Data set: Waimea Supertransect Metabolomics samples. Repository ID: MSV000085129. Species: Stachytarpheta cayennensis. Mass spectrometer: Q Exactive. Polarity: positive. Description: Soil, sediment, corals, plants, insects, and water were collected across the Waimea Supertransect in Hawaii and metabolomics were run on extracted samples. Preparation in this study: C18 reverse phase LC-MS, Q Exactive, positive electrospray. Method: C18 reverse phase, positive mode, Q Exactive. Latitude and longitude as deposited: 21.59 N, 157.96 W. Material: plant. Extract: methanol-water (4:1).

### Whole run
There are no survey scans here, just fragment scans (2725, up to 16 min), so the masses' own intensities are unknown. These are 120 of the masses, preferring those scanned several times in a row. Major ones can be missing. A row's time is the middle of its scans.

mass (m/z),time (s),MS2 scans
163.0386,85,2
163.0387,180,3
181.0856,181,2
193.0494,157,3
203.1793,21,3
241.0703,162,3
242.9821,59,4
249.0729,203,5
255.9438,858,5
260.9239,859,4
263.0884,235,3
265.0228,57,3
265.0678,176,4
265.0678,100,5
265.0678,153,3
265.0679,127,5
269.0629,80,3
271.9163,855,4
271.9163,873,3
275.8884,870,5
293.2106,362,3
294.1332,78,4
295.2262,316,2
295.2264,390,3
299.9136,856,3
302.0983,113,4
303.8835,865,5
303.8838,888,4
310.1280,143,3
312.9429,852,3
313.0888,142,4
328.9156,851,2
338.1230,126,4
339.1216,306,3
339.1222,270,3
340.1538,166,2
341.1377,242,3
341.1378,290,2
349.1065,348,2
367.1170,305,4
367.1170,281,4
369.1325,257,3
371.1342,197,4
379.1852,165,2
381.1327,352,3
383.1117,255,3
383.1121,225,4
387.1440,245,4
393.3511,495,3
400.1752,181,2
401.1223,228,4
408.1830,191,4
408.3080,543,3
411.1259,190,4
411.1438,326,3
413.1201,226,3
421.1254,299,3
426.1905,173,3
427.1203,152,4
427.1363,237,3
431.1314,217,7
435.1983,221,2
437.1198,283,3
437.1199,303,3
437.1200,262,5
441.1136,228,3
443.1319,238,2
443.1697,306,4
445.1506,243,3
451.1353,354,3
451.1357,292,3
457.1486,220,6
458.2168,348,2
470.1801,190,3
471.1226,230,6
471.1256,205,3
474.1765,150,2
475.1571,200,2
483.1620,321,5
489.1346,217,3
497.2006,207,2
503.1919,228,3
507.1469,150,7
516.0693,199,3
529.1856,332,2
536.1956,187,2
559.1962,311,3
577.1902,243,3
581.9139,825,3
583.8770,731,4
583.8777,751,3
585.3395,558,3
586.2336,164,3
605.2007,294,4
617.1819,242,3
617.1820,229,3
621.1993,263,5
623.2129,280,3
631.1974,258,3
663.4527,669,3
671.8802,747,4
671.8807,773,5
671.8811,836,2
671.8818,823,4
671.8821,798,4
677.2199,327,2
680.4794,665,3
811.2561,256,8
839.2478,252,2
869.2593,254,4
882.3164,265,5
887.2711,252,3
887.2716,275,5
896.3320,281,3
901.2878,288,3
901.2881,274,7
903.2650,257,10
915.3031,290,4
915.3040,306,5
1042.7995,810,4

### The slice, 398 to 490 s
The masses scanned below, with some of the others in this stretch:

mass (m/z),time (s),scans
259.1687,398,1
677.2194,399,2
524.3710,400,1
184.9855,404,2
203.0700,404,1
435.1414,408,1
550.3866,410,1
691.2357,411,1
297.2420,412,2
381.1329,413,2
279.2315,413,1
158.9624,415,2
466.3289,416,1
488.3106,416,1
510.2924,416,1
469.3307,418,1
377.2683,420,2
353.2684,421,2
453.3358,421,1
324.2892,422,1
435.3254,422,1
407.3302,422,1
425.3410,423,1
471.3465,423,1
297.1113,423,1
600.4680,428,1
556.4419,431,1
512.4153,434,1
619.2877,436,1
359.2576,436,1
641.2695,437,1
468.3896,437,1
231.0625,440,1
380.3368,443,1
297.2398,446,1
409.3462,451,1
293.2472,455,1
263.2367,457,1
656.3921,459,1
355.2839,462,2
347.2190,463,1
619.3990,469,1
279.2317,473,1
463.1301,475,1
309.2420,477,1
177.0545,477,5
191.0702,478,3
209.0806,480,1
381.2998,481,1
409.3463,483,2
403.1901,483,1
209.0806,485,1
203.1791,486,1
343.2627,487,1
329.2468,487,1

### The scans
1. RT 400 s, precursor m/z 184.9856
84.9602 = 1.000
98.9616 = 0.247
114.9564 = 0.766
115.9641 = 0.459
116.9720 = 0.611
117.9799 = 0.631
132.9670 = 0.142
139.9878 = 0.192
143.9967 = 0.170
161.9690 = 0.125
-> Likely inorganic or metal-containing ion. Estimated probability 0.80.

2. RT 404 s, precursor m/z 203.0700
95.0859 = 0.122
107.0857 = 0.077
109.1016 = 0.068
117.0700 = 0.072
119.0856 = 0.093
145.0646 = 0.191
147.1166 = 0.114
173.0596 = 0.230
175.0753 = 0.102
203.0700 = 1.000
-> Ion formula C12H11O3+; adduct and structure open. Estimated probability 1.00.

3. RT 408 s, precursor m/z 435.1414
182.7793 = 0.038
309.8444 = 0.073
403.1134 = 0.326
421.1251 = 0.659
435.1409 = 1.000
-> Ion formula probably C23H24NaO7+. This scan alone may not settle the call. Estimated probability 0.83.

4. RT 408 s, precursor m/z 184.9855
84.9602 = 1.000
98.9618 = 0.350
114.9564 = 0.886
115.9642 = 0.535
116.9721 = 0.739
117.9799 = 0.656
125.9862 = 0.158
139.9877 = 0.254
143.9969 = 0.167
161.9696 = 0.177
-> Likely inorganic or metal-containing ion. Estimated probability 0.80.

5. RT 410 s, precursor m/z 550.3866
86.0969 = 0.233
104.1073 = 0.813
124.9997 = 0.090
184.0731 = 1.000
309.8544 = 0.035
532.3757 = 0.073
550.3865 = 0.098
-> Lipid: LPC 20:1 (C28H56NO7P, [M+H]+).

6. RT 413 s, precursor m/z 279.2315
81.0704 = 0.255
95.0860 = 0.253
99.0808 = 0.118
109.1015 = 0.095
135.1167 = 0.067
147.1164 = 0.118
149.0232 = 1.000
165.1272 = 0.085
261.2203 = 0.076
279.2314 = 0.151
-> Ion formula C18H31O2+; adduct and structure open.

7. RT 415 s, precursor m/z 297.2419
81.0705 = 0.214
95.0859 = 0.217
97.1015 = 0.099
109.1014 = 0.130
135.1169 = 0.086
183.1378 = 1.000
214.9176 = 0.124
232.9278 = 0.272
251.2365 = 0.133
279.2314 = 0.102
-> Losses from the precursor: H2O to 279.2314, CH2O2 to 251.2365. Ion formula probably C18H33O3+. Estimated probability 0.76.

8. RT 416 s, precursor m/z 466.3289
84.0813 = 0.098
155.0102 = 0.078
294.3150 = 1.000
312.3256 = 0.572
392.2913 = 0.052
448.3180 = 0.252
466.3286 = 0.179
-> Likely formula C23H48NO6P ([M+H]+, ion C23H49NO6P+). Estimated probability 0.97.

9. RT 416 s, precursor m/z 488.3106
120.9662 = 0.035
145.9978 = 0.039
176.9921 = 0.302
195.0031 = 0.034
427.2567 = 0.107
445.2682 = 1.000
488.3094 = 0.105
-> Comes out with scan 8, and the two masses fit one molecule, C23H48NO6P, as [M+H]+ there and [M+Na]+ here. Probably LPE O-18:1, C23H48NO6P, as [M+Na]+. Estimated probability 0.72.

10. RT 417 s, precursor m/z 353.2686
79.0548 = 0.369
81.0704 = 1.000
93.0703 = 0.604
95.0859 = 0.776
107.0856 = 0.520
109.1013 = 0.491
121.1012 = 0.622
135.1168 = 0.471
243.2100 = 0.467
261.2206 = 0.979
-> Lipid MG 18:3 (C21H36O4, [M+H]+); chains and positions are not fixed. Estimated probability 0.92.

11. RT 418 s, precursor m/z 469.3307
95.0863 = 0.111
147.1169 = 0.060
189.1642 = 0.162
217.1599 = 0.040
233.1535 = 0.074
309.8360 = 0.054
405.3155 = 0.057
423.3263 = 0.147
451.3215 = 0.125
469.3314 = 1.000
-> Losses from the precursor: H2O to 451.3215, CH2O2 to 423.3263, CH2O2 + H2O to 405.3155. [M+H]+ of C30H44O4; a weak lead is 3-oxoglycyrrhetinic acid, CC1(C(=O)O)CCC2(C)CCC3(C)C(=CC(=O)C4C5(C)CCC(=O)C(C)(C)C5CCC43C)C2C1 or something close to it. Estimated probability 0.56.
Candidates for C30H44O4 [M+H]+, with the chance of each:
  3-oxoglycyrrhetinic acid, CC1(C(=O)O)CCC2(C)CCC3(C)C(=CC(=O)C4C5(C)CCC(=O)C(C)(C)C5CCC43C)C2C1 (0.33)
  CC1CCC2(C(=O)O)CCC3(C)C(C(=O)C=C4C5(C)CCC(=O)C(C)(C)C5CCC43C)C2C1C (0.05)
  CC1CCC2(C(=O)O)CCC3(C)C(=CC(=O)C4C5(C)CCC(=O)C(C)(C)C5CCC43C)C2C1C (0.05)
  other (0.57)

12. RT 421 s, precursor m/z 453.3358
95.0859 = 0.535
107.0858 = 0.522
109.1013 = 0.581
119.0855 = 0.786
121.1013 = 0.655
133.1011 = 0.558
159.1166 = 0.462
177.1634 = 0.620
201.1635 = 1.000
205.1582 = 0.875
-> Ion formula C30H45O3+; adduct and structure open. Estimated probability 1.00. Class: Prenol lipids.

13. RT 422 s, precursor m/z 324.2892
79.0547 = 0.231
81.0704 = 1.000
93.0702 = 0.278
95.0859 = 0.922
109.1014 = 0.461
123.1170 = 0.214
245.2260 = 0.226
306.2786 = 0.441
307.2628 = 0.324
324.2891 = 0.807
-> Losses from the precursor: NH3 to 307.2628, H2O to 306.2786. Likely formula C20H37NO2 ([M+H]+, ion C20H38NO2+). Estimated probability 0.97.

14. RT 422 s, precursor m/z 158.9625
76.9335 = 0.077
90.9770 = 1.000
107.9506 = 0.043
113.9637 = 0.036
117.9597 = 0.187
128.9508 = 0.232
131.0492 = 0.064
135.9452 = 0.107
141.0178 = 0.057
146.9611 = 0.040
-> Likely salt cluster ion. Estimated probability 0.80.

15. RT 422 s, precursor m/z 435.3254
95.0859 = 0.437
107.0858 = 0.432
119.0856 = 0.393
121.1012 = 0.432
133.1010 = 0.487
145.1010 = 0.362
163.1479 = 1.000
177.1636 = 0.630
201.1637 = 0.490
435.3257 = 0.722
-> Ion formula C30H43O2+; adduct and structure open. Estimated probability 1.00.

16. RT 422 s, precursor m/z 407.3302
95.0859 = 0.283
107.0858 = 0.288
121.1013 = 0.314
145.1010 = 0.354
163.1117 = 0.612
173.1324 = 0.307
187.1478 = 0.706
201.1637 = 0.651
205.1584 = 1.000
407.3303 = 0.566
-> Ion formula C29H43O+; adduct and structure open. Estimated probability 0.97.

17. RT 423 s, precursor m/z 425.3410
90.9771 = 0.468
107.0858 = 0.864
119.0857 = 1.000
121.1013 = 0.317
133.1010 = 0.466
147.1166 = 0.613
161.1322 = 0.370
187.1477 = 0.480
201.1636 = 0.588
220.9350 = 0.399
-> Ion formula C29H45O2+; adduct and structure open. Estimated probability 0.99.

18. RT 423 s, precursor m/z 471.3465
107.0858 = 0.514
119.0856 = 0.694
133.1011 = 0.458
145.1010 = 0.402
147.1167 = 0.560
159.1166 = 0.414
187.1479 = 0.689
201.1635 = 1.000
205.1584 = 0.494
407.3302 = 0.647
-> Ion formula C30H47O4+; adduct and structure open. Estimated probability 1.00.

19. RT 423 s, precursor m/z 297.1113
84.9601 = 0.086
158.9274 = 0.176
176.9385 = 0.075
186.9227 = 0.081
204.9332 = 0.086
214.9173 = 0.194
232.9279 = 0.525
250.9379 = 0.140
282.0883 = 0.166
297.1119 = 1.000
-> Likely inorganic or metal-containing ion. Estimated probability 0.80.

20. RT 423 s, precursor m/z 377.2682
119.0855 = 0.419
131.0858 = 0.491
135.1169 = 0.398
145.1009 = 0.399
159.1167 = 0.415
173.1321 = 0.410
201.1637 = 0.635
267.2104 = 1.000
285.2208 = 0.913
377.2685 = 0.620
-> Ion formula C23H37O4+; adduct and structure open. Estimated probability 1.00.

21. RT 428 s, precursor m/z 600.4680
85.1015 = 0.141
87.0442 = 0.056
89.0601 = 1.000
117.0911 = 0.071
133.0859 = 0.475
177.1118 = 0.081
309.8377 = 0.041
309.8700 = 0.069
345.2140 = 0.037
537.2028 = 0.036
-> [M+NH4]+ of C30H62O10; probably Polidocanol, CCCCCCCCCCCCOCCOCCOCCOCCOCCOCCOCCOCCOCCO or a near isomer. Estimated probability 0.86.

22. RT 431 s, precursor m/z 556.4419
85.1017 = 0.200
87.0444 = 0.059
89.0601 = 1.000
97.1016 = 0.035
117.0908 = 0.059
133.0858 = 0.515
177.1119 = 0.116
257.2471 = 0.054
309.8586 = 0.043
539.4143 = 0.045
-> [M+NH4]+ of C28H58O9; a weak lead is Octaethylene glycol monododecyl ether, CCCCCCCCCCCCOCCOCCOCCOCCOCCOCCOCCOCCO or something close to it. Estimated probability 0.57.

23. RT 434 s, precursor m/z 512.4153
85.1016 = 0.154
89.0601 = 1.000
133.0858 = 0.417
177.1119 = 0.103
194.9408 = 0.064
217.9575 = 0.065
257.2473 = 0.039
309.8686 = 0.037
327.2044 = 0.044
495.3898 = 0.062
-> [M+NH4]+ of C26H54O8; a weak lead is Dodecylheptaglycol, CCCCCCCCCCCCOCCOCCOCCOCCOCCOCCOCCO or something close to it. Estimated probability 0.69.

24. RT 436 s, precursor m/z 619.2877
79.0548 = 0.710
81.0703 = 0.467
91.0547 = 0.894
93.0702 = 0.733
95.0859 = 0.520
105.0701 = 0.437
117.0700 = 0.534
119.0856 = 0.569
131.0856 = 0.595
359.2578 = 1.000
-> Probably LPI 20:5, C29H47O12P, as [M+H]+. Estimated probability 0.80.

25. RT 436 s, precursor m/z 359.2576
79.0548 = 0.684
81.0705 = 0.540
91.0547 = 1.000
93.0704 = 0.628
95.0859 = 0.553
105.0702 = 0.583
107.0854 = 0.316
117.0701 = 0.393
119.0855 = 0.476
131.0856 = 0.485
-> Ion formula C23H35O3+; adduct and structure open. Estimated probability 1.00.

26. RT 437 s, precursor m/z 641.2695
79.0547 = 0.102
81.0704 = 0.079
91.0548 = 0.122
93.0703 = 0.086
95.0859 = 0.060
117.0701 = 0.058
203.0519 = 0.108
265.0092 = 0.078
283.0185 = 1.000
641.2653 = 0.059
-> Comes out with scan 24, and the two masses fit one molecule, C29H47O12P, as [M+H]+ there and [M+Na]+ here. Probably LPI 20:5, C29H47O12P, as [M+Na]+. This ion alone may not settle the call. Estimated probability 0.75.

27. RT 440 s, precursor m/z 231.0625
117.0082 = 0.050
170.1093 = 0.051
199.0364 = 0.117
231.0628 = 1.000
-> Ion formula C11H12NaO4+; adduct and structure open. This ion alone may not settle the call. Estimated probability 0.98.

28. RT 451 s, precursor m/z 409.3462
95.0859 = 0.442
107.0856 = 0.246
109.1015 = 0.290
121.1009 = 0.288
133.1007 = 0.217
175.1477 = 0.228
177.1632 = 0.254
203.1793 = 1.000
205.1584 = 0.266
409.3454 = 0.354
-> Ion formula C29H45O+; adduct and structure open. Estimated probability 0.99.

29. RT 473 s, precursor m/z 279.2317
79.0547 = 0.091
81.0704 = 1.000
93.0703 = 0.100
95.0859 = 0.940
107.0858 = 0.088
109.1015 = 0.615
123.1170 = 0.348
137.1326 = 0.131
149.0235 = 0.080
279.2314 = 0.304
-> Lipid FA 18:3 (C18H30O2, [M+H]+), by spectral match.

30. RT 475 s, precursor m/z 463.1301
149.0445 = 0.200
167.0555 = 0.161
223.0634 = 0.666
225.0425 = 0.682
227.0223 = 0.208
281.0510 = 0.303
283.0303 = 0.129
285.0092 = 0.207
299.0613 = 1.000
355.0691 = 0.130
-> Level 2: C23H25F3N2O5S | [M+H-2H2O]+ | CC1CN(c2ccc(OC(F)(F)F)cc2)CC(C)N1S(=O)(=O)c1cccc2c1CC(C(=O)O)C2

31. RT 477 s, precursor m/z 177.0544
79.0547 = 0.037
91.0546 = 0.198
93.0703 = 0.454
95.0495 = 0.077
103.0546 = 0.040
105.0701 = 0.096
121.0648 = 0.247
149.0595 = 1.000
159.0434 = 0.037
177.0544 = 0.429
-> Ion formula C10H9O3+; adduct and structure open. Estimated probability 1.00.

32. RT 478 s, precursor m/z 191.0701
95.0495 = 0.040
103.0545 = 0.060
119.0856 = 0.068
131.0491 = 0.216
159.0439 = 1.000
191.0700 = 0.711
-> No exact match. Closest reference: Sinapyl alcohol, COc1cc(C=CCO)cc(OC)c1O ([M+H-H2O]+ 193.0859), shifted by -2.0157 (-H2). Ion formula C11H11O3+. The link is tentative.

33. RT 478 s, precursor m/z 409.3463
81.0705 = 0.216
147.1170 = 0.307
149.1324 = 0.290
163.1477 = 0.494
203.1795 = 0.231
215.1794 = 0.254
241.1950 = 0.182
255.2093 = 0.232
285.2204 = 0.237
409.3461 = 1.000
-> Ion formula C29H45O+; adduct and structure open. Estimated probability 0.90.

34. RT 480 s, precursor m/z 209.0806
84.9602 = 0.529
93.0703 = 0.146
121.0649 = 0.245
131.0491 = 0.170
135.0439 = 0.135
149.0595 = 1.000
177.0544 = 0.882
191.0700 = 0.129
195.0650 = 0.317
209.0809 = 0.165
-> Ion formula C11H13O4+; adduct and structure open. Estimated probability 1.00.

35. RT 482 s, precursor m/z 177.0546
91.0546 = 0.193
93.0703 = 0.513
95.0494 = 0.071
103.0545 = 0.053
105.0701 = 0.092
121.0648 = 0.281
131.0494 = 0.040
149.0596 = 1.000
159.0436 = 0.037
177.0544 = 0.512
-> Ion formula C10H9O3+; adduct and structure open. Estimated probability 1.00.

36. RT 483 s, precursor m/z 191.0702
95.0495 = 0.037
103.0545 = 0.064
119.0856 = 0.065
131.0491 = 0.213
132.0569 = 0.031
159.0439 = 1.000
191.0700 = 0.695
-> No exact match. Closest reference: Sinapyl alcohol, COc1cc(C=CCO)cc(OC)c1O ([M+H-H2O]+ 193.0859), shifted by -2.0157 (-H2). That gives C11H11O3+. Treat the relationship as a lead only.

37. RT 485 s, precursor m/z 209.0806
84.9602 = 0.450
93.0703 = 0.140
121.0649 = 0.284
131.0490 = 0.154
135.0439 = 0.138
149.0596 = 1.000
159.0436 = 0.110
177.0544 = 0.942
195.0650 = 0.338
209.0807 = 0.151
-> Ion formula C11H13O4+; adduct and structure open. Estimated probability 1.00.

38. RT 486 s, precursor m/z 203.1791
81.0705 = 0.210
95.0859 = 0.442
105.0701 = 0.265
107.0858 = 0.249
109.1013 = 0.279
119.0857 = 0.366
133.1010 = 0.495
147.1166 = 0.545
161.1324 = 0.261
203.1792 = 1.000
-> Ion formula C15H23+; adduct and structure open. Estimated probability 1.00.

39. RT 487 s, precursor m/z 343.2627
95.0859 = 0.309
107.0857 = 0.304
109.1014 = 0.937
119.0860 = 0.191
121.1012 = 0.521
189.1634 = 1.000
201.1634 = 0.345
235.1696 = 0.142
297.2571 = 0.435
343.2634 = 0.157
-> Ion formula C23H35O2+; adduct and structure open. Estimated probability 0.99.

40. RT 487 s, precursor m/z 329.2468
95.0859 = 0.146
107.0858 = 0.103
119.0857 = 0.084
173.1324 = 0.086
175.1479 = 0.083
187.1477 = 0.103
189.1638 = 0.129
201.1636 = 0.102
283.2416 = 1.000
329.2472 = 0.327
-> Ion formula C22H33O2+; adduct and structure open. Estimated probability 0.99.

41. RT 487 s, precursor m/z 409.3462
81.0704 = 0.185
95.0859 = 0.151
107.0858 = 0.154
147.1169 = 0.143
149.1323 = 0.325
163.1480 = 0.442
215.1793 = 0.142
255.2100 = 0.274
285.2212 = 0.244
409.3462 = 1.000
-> Ion formula C29H45O+; adduct and structure open. Estimated probability 0.90.

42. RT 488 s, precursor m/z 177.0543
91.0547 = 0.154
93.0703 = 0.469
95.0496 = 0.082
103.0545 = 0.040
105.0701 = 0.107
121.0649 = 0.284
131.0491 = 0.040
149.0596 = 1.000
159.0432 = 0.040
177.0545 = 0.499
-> Ion formula C10H9O3+; adduct and structure open. Estimated probability 1.00. Class: Benzofurans.

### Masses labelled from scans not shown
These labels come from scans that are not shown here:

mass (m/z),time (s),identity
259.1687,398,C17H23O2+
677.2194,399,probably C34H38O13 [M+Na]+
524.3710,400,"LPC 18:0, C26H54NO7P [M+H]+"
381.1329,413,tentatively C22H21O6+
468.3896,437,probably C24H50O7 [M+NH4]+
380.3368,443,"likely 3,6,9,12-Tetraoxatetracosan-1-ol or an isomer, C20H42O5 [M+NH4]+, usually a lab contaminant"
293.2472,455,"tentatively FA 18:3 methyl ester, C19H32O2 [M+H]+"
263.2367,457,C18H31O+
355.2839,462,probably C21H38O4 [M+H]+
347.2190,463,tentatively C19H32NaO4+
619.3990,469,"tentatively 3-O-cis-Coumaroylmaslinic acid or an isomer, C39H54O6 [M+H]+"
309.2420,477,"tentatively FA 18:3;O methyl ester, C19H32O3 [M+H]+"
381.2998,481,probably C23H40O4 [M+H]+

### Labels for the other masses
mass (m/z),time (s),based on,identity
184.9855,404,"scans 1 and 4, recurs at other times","probably an inorganic or metal-containing ion (perhaps background, or a peak's tail)"
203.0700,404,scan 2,C12H11O3+
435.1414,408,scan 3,tentatively C23H24NaO7+
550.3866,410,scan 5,"LPC 20:1, C28H56NO7P [M+H]+"
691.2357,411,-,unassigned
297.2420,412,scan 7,tentatively C18H33O3+
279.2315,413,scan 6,probably C18H31O2+
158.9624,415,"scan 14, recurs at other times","probably a salt cluster ion (perhaps background, or a peak's tail)"
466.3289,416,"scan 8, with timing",probably [M+H]+ of the molecule that gives 488.3106 (likely LPE O-18:1)
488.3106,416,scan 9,"likely LPE O-18:1, C23H48NO6P [M+Na]+"
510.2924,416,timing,probably [M+2Na-H]+ of the molecule that gives 488.3106 (likely LPE O-18:1)
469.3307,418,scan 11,"tentatively 3-oxoglycyrrhetinic acid or an isomer, C30H44O4 [M+H]+"
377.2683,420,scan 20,C23H37O4+
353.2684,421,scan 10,"MG 18:3, C21H36O4 [M+H]+"
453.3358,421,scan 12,C30H45O3+
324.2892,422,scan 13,probably C20H37NO2 [M+H]+
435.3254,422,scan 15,C30H43O2+
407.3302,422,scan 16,C29H43O+
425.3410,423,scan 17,C29H45O2+
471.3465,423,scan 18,C30H47O4+
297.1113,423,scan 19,probably an inorganic or metal-containing ion
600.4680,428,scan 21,"likely Polidocanol or an isomer, C30H62O10 [M+NH4]+, usually a lab contaminant"
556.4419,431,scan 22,"tentatively Octaethylene glycol monododecyl ether or an isomer, C28H58O9 [M+NH4]+, usually a lab contaminant"
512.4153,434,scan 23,"tentatively Dodecylheptaglycol or an isomer, C26H54O8 [M+NH4]+, usually a lab contaminant"
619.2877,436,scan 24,"likely LPI 20:5, C29H47O12P [M+H]+"
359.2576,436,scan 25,C23H35O3+
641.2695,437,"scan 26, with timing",probably [M+Na]+ of the molecule that gives 619.2877 (likely LPI 20:5)
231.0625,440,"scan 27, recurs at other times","probably C11H12NaO4+ (perhaps background, or a peak's tail)"
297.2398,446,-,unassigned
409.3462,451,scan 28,C29H45O+
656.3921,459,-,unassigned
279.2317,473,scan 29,"putatively FA 18:3, C18H30O2 [M+H]+"
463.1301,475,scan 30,"putatively CC1CN(c2ccc(OC(F)(F)F)cc2)CC(C)N1S(=O)(=O)c1cccc2c1CC(C(=O)O)C2, C23H25F3N2O5S [M+H-2H2O]+"
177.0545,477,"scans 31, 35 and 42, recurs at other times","C10H9O3+ (perhaps background, or a peak's tail)"
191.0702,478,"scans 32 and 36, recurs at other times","C11H11O3+ (perhaps background, or a peak's tail)"
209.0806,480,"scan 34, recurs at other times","C11H13O4+ (perhaps background, or a peak's tail)"
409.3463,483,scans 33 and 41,C29H45O+
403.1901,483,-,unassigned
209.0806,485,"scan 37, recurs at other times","C11H13O4+ (perhaps background, or a peak's tail)"
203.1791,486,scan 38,C15H23+
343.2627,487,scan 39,C23H35O2+
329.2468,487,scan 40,C22H33O2+

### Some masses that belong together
- At 416 s, 3 masses probably come from one molecule, likely LPE O-18:1 (C23H48NO6P): 488.3106 [M+Na]+, 466.3289 [M+H]+ and 510.2924 [M+2Na-H]+.
- At 436 s, 2 masses probably come from one molecule, likely LPI 20:5 (C29H47O12P): 619.2877 [M+H]+ and 641.2695 [M+Na]+.